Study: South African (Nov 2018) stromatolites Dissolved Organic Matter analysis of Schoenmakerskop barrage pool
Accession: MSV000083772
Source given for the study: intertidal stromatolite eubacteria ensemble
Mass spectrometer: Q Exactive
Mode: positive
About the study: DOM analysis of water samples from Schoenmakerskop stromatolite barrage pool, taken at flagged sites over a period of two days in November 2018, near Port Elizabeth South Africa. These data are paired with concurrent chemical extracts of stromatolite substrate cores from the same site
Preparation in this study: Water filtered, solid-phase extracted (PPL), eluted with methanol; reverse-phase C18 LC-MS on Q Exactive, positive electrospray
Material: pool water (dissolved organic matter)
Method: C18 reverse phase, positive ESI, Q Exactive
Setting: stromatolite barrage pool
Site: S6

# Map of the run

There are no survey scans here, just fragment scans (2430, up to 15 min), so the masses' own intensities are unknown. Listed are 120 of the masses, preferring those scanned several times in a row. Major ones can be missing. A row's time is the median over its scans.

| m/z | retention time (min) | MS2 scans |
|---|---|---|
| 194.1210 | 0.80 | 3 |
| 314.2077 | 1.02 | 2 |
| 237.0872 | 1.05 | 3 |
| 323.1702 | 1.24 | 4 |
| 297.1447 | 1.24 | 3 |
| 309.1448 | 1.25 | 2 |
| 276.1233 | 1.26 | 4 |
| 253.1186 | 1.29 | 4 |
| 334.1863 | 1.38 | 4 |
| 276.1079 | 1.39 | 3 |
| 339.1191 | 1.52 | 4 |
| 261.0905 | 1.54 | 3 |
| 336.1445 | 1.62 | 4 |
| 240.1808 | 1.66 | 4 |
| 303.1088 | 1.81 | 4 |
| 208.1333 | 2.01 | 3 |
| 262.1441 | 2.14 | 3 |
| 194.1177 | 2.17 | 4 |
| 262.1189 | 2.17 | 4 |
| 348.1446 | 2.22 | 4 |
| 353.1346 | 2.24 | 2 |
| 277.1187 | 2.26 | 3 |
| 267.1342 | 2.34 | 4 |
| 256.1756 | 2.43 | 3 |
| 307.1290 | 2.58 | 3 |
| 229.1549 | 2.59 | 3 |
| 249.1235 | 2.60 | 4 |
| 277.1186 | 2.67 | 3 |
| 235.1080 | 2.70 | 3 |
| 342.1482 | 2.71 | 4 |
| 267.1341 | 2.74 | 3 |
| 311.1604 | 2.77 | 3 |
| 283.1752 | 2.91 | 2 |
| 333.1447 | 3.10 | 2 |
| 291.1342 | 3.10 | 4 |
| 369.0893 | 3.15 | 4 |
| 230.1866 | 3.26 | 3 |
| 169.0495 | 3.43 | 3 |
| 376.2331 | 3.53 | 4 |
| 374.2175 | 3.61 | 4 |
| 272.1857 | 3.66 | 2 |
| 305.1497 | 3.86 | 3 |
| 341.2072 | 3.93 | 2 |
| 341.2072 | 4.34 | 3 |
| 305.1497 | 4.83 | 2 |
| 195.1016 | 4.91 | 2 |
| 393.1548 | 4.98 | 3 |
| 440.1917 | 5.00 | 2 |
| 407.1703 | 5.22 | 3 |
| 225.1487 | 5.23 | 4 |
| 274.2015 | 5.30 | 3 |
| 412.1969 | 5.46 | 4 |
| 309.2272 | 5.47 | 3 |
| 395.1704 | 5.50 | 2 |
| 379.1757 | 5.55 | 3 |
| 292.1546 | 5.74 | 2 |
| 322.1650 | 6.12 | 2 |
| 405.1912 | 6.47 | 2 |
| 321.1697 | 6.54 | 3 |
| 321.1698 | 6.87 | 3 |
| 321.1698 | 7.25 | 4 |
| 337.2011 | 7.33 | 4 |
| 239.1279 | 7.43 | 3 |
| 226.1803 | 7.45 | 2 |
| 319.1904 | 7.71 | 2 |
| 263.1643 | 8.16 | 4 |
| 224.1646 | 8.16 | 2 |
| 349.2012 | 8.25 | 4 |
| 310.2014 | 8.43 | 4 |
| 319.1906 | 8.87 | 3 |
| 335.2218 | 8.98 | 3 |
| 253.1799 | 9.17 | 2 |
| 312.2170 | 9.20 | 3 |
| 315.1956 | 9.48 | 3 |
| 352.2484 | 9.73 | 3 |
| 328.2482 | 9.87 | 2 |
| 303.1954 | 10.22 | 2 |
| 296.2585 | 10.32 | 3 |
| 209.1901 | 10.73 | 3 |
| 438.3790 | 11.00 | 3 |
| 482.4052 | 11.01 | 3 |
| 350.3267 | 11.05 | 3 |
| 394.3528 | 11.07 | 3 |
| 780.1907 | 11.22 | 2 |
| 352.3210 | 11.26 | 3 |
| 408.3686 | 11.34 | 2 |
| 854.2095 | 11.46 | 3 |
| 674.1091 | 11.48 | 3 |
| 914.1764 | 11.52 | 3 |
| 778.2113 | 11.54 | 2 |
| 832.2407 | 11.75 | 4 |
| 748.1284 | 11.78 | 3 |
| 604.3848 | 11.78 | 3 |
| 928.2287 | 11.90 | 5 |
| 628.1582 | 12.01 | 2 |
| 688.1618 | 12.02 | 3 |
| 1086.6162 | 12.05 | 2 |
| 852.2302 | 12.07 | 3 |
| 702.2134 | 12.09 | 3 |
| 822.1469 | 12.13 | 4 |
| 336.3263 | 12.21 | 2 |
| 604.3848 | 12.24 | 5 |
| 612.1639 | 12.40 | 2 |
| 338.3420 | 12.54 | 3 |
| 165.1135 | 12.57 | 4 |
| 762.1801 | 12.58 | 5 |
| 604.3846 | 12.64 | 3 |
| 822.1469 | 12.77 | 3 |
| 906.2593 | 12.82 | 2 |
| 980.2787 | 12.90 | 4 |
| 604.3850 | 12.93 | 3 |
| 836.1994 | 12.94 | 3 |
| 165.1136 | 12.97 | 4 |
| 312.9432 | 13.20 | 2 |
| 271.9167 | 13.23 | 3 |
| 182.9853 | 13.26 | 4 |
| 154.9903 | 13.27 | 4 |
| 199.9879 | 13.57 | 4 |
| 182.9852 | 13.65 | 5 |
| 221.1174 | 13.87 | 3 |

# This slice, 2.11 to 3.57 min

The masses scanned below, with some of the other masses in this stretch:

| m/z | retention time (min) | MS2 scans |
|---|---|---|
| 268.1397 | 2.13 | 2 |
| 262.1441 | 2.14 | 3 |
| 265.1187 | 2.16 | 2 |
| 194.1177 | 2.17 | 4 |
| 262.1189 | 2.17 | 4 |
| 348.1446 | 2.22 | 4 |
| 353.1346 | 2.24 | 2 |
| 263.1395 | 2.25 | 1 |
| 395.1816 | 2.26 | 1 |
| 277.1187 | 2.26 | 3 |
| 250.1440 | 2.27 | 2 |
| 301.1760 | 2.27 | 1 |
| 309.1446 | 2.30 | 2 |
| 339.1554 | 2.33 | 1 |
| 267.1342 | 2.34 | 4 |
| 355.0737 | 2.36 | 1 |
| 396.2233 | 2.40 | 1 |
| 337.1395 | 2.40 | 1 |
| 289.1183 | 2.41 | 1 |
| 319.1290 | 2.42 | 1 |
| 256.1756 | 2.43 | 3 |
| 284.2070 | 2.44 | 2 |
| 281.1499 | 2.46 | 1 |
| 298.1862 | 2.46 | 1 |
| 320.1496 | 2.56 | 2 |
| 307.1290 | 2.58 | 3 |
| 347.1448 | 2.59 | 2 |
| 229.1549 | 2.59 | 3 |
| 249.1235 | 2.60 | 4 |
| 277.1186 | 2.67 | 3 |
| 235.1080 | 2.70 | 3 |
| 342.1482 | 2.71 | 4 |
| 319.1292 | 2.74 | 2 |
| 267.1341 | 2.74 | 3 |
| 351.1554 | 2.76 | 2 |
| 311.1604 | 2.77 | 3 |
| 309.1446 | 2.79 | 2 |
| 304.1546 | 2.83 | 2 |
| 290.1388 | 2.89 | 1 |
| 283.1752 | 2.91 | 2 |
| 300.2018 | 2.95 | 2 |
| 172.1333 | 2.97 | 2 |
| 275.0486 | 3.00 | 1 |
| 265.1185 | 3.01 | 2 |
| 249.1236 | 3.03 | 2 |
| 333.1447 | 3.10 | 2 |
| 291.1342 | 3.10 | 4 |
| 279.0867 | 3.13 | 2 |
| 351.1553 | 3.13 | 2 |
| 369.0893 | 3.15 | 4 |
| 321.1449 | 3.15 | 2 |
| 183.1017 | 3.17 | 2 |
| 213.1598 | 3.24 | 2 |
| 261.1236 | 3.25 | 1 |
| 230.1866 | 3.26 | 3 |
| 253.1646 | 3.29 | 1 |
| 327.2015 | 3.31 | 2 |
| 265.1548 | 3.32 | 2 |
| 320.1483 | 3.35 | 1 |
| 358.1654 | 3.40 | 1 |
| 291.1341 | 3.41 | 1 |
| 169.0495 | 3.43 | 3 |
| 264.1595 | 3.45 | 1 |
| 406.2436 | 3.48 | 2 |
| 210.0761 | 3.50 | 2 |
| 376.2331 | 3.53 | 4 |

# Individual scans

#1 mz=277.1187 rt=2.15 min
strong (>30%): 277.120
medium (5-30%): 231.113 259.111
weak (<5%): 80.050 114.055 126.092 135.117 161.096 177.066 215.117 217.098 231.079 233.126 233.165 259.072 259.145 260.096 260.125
Mass differences fit CH2O2 to 231.113, C2H4O2 to 217.098. Fragments with one fitting formula: 135.117 C10H15+, 126.092 C7H12NO+, 114.055 C5H8NO2+, 80.050 C5H6N+. No formula scored well. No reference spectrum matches.

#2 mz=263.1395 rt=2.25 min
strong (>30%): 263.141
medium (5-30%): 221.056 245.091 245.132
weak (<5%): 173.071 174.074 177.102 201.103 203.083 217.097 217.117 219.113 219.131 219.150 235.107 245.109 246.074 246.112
Mass differences fit NH3 to 246.112, CO2 to 219.150, C2H6O to 217.097. No formula scored well. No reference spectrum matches.

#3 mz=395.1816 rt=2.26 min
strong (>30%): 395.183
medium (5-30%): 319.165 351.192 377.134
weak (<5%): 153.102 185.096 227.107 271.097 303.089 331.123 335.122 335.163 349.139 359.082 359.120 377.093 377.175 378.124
Tentative composition C19H27N2O7+. This ion alone may not settle the call.
Fragment ions:
- 153.102: C8H13N2O+
- 185.096: C13H13O+
- 227.107: C15H15O2+ (C4H12N2O5 lost)
- 271.097: C16H15O4+
- 319.165: C17H23N2O4+ (C2H4O3 lost)
- 349.139: C17H21N2O6+ (C2H6O lost)
- 351.192: C18H27N2O5+ (CO2 lost)
- 395.183: C19H27N2O7+ precursor

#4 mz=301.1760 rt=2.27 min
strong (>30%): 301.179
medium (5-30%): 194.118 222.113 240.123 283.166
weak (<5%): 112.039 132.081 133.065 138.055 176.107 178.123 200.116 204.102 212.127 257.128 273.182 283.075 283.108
Mass differences fit H2O to 283.166. Ranked ion formulas (unconfirmed): C14H25N2O5+, score 0.88. Top candidate: [M+H]+ of C14H24N2O5. Under C14H25N2O5+: peaks explained: 283.166 C14H23N2O4+, 240.123 C12H18NO4+, 222.113 C12H16NO3+, 204.102 C12H14NO2+, 194.118 C11H16NO2+, 178.123 C11H16NO+, 176.107 C11H14NO+, 138.055 C7H8NO2+, 133.065 C9H9O+, 132.081 C9H10N+, 112.039 C5H6NO2+. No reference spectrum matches.

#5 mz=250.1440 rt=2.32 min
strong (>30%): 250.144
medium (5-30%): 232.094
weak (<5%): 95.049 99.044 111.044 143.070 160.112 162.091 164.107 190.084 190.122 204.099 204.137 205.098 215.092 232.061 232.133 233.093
The ion is C14H20NO3+. This scan alone may not settle the call.
Fragment ions:
- 95.049: C6H7O+ (C8H13NO2 lost)
- 99.044: C5H7O2+ (C9H13NO lost)
- 111.044: C6H7O2+ (C8H13NO lost)
- 143.070: C7H11O3+ (C7H9N lost)
- 160.112: C11H14N+ (C3H6O3 lost)
- 162.091: C10H12NO+ (C4H8O2 lost)
- 164.107: C10H14NO+ (C4H6O2 lost)
- 204.137: C13H18NO+ (CH2O2 lost)
- 232.133: C14H18NO2+ (H2O lost)
- 250.144: C14H20NO3+ precursor

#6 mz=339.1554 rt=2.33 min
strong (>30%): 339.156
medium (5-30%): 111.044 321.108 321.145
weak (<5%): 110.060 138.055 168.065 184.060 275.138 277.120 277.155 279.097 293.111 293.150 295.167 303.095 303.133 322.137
Tentative composition C16H23N2O6+. This scan alone may not settle the call.
Fragment ions:
- 110.060: C6H8NO+
- 111.044: C6H7O2+
- 138.055: C7H8NO2+
- 168.065: C8H10NO3+ (C8H13NO3 lost)
- 184.060: C8H10NO4+ (C8H13NO2 lost)
- 275.138: C15H19N2O3+ (CH2O2 + H2O lost)
- 277.155: C15H21N2O3+ (CH2O3 lost)
- 279.097: C13H15N2O5+ (C3H8O lost)
- 293.150: C15H21N2O4+ (CH2O2 lost)
- 303.133: C16H19N2O4+ (2 H2O lost)
- 339.156: C16H23N2O6+ precursor

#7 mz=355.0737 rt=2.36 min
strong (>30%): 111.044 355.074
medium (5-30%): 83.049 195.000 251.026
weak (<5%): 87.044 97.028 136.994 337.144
Fragments with one fitting formula: 111.044 C6H7O2+, 83.049 C5H7O+. Ranked ion formulas (unconfirmed): C19H16O5P+, score 0.36. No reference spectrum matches.

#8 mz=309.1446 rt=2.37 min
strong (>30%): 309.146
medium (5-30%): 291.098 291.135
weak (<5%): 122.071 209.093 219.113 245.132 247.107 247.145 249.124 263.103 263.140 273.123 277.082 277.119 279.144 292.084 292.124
Mass differences fit H2O to 291.135, 2 H2O to 273.123, CH2O2 to 263.140, C2H6O to 263.103. Fragments with one fitting formula: 122.071 C6H8N3+. No formula scored well. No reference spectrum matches.

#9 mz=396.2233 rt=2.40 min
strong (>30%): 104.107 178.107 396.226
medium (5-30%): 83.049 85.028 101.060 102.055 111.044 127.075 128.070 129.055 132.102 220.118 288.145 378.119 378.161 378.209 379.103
Ranked ion formulas (unconfirmed): C17H34NO9+, score 0.88. Under C17H34NO9+: fragments: 220.118 C9H18NO5+, 178.107 C7H16NO4+, 132.102 C6H14NO2+, 129.055 C6H9O3+, 128.070 C6H10NO2+, 127.075 C7H11O2+, 111.044 C6H7O2+, 104.107 C5H14NO+, 102.055 C4H8NO2+, 101.060 C5H9O2+, 85.028 C4H5O2+, 83.049 C5H7O+. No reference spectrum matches.

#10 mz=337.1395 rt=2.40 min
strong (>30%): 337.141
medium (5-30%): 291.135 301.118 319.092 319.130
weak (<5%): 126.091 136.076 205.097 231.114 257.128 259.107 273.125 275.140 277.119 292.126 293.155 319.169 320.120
Ion C16H21N2O6+, likely [M+H]+ of C16H20N2O6; structure open.

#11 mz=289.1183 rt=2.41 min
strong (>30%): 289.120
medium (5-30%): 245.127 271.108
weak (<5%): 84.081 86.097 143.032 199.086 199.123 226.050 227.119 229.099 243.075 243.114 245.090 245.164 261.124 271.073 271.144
Ion C15H17N2O4+, likely [M+H]+ of C15H16N2O4; structure open.
Candidates for C15H16N2O4 [M+H]+, with the chance of each:
- Apaziquone, Cn1c(C=CCO)c(CO)c2c1C(=O)C=C(N1CC1)C2=O 0.27
- CC1=NC(=Cc2[nH]c(C)c(C(=O)O)c2C)C(C)=C1C(=O)O 0.04
- other 0.69
Fragment ions:
- 84.081: C5H10N+
- 86.097: C5H12N+
- 199.086: C12H11N2O+ (C3H6O3 lost)
- 199.123: C13H15N2+ (C2H2O4 lost)
- 226.050: C13H8NO3+
- 227.119: C14H15N2O+ (CH2O3 lost)
- 243.075: C13H11N2O3+ (C2H6O lost)
- 243.114: C14H15N2O2+ (CH2O2 lost)
- 271.108: C15H15N2O3+ (H2O lost)
- 289.120: C15H17N2O4+ precursor

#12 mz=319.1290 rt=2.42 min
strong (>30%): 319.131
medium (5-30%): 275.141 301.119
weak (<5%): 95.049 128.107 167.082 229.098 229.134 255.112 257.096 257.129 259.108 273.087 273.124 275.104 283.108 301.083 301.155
Appears at about the same time as scan 10, and together they fit one molecule, C16H20N2O6, as [M+H]+ there and [M+H-H2O]+ here. Without that clue: Mass differences fit H2O to 301.119, CH2O2 to 273.124, C2H6O to 273.087, C2H4O2 to 259.108. Fragments with one fitting formula: 128.107 C7H14NO+, 95.049 C6H7O+. No formula scored well. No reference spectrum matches.

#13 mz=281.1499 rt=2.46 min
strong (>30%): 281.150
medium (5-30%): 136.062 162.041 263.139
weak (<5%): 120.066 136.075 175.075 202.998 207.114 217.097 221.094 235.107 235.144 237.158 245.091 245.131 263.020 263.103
Tentative composition C14H21N2O4+. This scan alone may not settle the call.

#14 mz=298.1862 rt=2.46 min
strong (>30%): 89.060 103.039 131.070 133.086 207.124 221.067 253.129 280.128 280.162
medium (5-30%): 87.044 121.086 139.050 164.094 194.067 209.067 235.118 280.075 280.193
Tentative composition C12H28NO7+.
Fragment ions:
- 87.044: C4H7O2+
- 89.060: C4H9O2+
- 103.039: C4H7O3+
- 131.070: C6H11O3+
- 133.086: C6H13O3+ (C6H15NO4 lost)
- 235.118: C10H19O6+
- 253.129: C10H21O7+ (C2H7N lost)

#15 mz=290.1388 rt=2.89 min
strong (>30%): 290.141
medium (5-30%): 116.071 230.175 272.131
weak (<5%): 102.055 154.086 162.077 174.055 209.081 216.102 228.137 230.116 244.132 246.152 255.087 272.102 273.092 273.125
Mass differences fit CH2O2 to 244.132. Fragments with one fitting formula: 154.086 C8H12NO2+, 116.071 C5H10NO2+, 102.055 C4H8NO2+. No formula scored well. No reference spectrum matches.

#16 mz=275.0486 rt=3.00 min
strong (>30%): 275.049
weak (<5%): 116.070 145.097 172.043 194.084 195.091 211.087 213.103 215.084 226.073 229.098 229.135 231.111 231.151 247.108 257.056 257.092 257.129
The ion is C13H11N2O3S+.

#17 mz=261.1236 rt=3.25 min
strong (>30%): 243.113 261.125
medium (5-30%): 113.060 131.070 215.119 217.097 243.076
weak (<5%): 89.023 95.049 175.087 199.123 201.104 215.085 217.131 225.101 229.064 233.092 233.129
Ion C14H17N2O3+, likely [M+H]+ of C14H16N2O3; structure open.
Fragment ions:
- 89.023: C3H5O3+ (C11H12N2 lost)
- 95.049: C6H7O+ (C8H10N2O2 lost)
- 113.060: C6H9O2+ (C8H8N2O lost)
- 131.070: C6H11O3+ (C8H6N2 lost)
- 175.087: C10H11N2O+ (C4H6O2 lost)
- 215.119: C13H15N2O+ (CH2O2 lost)
- 217.097: C12H13N2O2+ (C2H4O lost)
- 243.113: C14H15N2O2+ (H2O lost)
- 261.125: C14H17N2O3+ precursor

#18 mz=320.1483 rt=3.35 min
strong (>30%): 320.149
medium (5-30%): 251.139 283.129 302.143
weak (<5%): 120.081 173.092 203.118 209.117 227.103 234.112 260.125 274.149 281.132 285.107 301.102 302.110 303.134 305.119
Fragments with one fitting formula: 173.092 C7H13N2O3+, 120.081 C8H10N+. No formula scored well. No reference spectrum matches.

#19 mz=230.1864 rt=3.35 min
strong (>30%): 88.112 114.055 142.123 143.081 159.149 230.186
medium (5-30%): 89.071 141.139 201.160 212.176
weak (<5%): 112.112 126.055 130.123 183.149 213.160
Ion C11H24N3O2+, likely [M+H]+ of C11H23N3O2; structure open. Class: Carboxylic acids and derivatives.
Fragment ions:
- 88.112: C5H14N+ (C6H10N2O2 lost)
- 89.071: C3H9N2O+ (C8H15NO lost)
- 114.055: C5H8NO2+ (C6H16N2 lost)
- 126.055: C6H8NO2+
- 130.123: C7H16NO+ (C4H8N2O lost)
- 141.139: C8H17N2+ (C3H7NO2 lost)
- 142.123: C8H16NO+ (C3H8N2O lost)
- 143.081: C6H11N2O2+ (C5H13N lost)
- 159.149: C8H19N2O+ (C3H5NO lost)
- 183.149: C10H19N2O+ (CH5NO lost)
- 201.160: C10H21N2O2+ (CH3N lost)
- 212.176: C11H22N3O+ (H2O lost)
- 213.160: C11H21N2O2+ (NH3 lost)
- 230.186: C11H24N3O2+ precursor

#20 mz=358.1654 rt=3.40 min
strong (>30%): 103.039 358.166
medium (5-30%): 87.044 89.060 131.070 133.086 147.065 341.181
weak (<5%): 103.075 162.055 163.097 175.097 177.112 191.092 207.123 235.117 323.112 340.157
Precursor ion composition C20H24NO5+; no structure assigned.
Fragment ions:
- 87.044: C4H7O2+
- 103.039: C4H7O3+
- 103.075: C5H11O2+
- 131.070: C6H11O3+
- 147.065: C6H11O4+
- 162.055: C9H8NO2+ (C11H16O3 lost)
- 163.097: C7H15O4+ (C13H9NO lost)
- 175.097: C8H15O4+ (C12H9NO lost)
- 191.092: C8H15O5+ (C12H9N lost)
- 358.166: C20H24NO5+ precursor

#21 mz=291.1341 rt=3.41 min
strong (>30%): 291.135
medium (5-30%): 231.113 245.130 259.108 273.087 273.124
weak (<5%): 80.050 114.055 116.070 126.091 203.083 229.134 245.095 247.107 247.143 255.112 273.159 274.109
Ion C15H19N2O4+, likely [M+H]+ of C15H18N2O4; structure open.
Candidates for C15H18N2O4 [M+H]+, with the chance of each:
- O=C(O)CCCNC(Cc1c[nH]c2ccccc12)C(=O)O 0.06
- 2-(butanoylamino)-3-(5-hydroxy-1H-indol-3-yl)propanoic acid, CCCC(=O)NC(Cc1c[nH]c2ccc(O)cc12)C(=O)O 0.05
- other 0.89
Fragment ions:
- 80.050: C5H6N+
- 114.055: C5H8NO2+ (C10H11NO2 lost)
- 116.070: C5H10NO2+ (C10H9NO2 lost)
- 126.091: C7H12NO+ (C8H7NO3 lost)
- 229.134: C14H17N2O+ (CH2O3 lost)
- 231.113: C13H15N2O2+ (C2H4O2 lost)
- 247.107: C13H15N2O3+ (C2H4O lost)
- 247.143: C14H19N2O2+ (CO2 lost)
- 255.112: C15H15N2O2+ (2 H2O lost)
- 259.108: C14H15N2O3+ (CH4O lost)
- 273.124: C15H17N2O3+ (H2O lost)
- 291.135: C15H19N2O4+ precursor

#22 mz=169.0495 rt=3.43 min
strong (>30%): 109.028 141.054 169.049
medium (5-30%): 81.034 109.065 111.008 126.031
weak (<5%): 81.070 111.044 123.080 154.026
Ion C8H9O4+, likely [M+H]+ of C8H8O4; structure open.
Fragment ions:
- 81.034: C5H5O+ (C3H4O3 lost)
- 109.028: C6H5O2+ (C2H4O2 lost)
- 111.008: C5H3O3+ (C3H6O lost)
- 126.031: C6H6O3+•
- 141.054: C7H9O3+ (CO lost)
- 169.049: C8H9O4+ precursor

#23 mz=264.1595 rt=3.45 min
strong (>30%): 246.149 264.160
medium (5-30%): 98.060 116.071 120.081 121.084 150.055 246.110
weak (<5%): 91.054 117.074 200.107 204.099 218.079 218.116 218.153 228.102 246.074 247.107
Ion C15H22NO3+, likely [M+H]+ of C15H21NO3; structure open.
Candidates for C15H21NO3 [M+H]+, with the chance of each:
- Preubetain C, CN1C(CCC(=O)O)CC(O)C1Cc1ccccc1 0.41
- CC1CC(O)C2C(O)C(O)CN2C1c1ccccc1 0.04
- other 0.55
Fragment ions:
- 91.054: C7H7+ (C8H15NO3 lost)
- 98.060: C5H8NO+ (C10H14O2 lost)
- 116.071: C5H10NO2+ (C10H12O lost)
- 120.081: C8H10N+ (C7H12O3 lost)
- 150.055: C8H8NO2+ (C7H14O lost)
- 200.107: C13H14NO+
- 218.153: C14H20NO+ (CH2O2 lost)
- 246.149: C15H20NO2+ (H2O lost)
- 264.160: C15H22NO3+ precursor

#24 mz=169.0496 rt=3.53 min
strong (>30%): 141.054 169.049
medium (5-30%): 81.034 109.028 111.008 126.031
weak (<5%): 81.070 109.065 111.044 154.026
Ion C8H9O4+, likely [M+H]+ of C8H8O4; structure open.
Fragment ions:
- 81.034: C5H5O+ (C3H4O3 lost)
- 109.028: C6H5O2+ (C2H4O2 lost)
- 111.008: C5H3O3+ (C3H6O lost)
- 126.031: C6H6O3+•
- 141.054: C7H9O3+ (CO lost)
- 169.049: C8H9O4+ precursor

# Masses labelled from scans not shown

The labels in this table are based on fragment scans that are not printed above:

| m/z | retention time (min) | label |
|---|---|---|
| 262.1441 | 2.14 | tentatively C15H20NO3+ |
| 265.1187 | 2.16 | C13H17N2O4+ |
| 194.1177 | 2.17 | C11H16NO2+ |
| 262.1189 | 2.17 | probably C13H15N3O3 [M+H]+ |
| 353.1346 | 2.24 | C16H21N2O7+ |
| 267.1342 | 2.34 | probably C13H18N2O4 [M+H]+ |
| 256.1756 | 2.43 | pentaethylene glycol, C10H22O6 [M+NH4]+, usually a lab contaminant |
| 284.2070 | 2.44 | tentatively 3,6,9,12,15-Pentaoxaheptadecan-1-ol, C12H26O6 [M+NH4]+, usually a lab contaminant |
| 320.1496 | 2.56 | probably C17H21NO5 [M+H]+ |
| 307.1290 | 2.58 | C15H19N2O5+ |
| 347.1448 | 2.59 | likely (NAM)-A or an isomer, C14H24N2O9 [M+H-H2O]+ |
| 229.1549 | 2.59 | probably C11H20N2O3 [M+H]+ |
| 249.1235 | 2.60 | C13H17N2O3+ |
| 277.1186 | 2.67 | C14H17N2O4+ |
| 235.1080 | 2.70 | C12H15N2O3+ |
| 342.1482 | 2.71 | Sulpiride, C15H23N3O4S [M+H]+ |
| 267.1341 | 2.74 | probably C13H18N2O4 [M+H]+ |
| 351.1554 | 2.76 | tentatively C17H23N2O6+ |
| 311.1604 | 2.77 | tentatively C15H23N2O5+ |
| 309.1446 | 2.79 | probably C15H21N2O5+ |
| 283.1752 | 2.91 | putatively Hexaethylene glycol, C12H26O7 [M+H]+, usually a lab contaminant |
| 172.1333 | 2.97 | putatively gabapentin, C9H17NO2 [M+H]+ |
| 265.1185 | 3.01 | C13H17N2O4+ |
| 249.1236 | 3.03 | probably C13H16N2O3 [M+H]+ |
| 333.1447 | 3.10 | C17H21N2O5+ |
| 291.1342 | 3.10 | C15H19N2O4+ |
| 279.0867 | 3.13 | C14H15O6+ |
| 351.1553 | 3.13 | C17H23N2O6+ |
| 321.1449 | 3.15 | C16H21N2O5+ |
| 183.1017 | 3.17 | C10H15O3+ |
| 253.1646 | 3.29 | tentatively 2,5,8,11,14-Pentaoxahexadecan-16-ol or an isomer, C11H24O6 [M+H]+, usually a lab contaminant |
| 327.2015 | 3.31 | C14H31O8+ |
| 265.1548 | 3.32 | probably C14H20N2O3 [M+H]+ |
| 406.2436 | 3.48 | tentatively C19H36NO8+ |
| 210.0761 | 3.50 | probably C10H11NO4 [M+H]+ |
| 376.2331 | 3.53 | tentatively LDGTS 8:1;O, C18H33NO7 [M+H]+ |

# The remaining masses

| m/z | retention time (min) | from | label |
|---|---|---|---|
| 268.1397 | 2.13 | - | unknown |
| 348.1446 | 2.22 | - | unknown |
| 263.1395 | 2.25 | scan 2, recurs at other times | unknown (perhaps background, or a peak's tail) |
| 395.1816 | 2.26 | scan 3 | tentatively C19H27N2O7+ |
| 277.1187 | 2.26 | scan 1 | unknown |
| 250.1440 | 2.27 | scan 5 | probably C14H20NO3+ |
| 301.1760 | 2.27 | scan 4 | unknown |
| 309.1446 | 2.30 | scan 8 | unknown |
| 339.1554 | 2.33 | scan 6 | tentatively C16H23N2O6+ |
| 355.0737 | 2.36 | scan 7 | unknown |
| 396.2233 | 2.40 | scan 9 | unknown |
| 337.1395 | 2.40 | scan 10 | probably C16H20N2O6 [M+H]+ |
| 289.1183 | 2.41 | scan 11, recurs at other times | probably C15H16N2O4 [M+H]+ (perhaps background, or a peak's tail) |
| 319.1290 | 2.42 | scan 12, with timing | probably [M+H-H2O]+ of the molecule that gives 337.1395 (C16H20N2O6) |
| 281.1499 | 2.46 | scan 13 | tentatively C14H21N2O4+ |
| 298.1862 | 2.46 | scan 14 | tentatively C12H28NO7+ |
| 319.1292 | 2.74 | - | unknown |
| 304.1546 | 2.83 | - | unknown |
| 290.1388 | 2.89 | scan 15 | unknown |
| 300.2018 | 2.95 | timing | probably [M+NH4]+ of the molecule that gives 283.1752 (putatively Hexaethylene glycol), usually a lab contaminant |
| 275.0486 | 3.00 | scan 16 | probably C13H11N2O3S+ |
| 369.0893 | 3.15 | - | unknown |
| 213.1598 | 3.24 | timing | probably [M+H-NH3]+ of the molecule that gives 230.1866 (C11H23N3O2) |
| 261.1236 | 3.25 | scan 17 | probably C14H16N2O3 [M+H]+ |
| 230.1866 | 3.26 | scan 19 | probably C11H23N3O2 [M+H]+ |
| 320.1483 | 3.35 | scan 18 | unknown |
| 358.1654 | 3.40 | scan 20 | C20H24NO5+ |
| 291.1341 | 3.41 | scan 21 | probably C15H18N2O4 [M+H]+ |
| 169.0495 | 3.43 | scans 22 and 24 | probably C8H8O4 [M+H]+ |
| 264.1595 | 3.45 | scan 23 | probably C15H21NO3 [M+H]+ |

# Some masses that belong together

- At 2.40 min, 2 masses probably come from one molecule, C16H20N2O6: 337.1395 [M+H]+ and 319.1290 [M+H-H2O]+.
- At 2.91 min, 2 masses probably come from one molecule, putatively Hexaethylene glycol (C12H26O7), usually a lab contaminant: 283.1752 [M+H]+ and 300.2018 [M+NH4]+.
- At 3.26 min, 2 masses probably come from one molecule, C11H23N3O2: 230.1866 [M+H]+ and 213.1598 [M+H-NH3]+.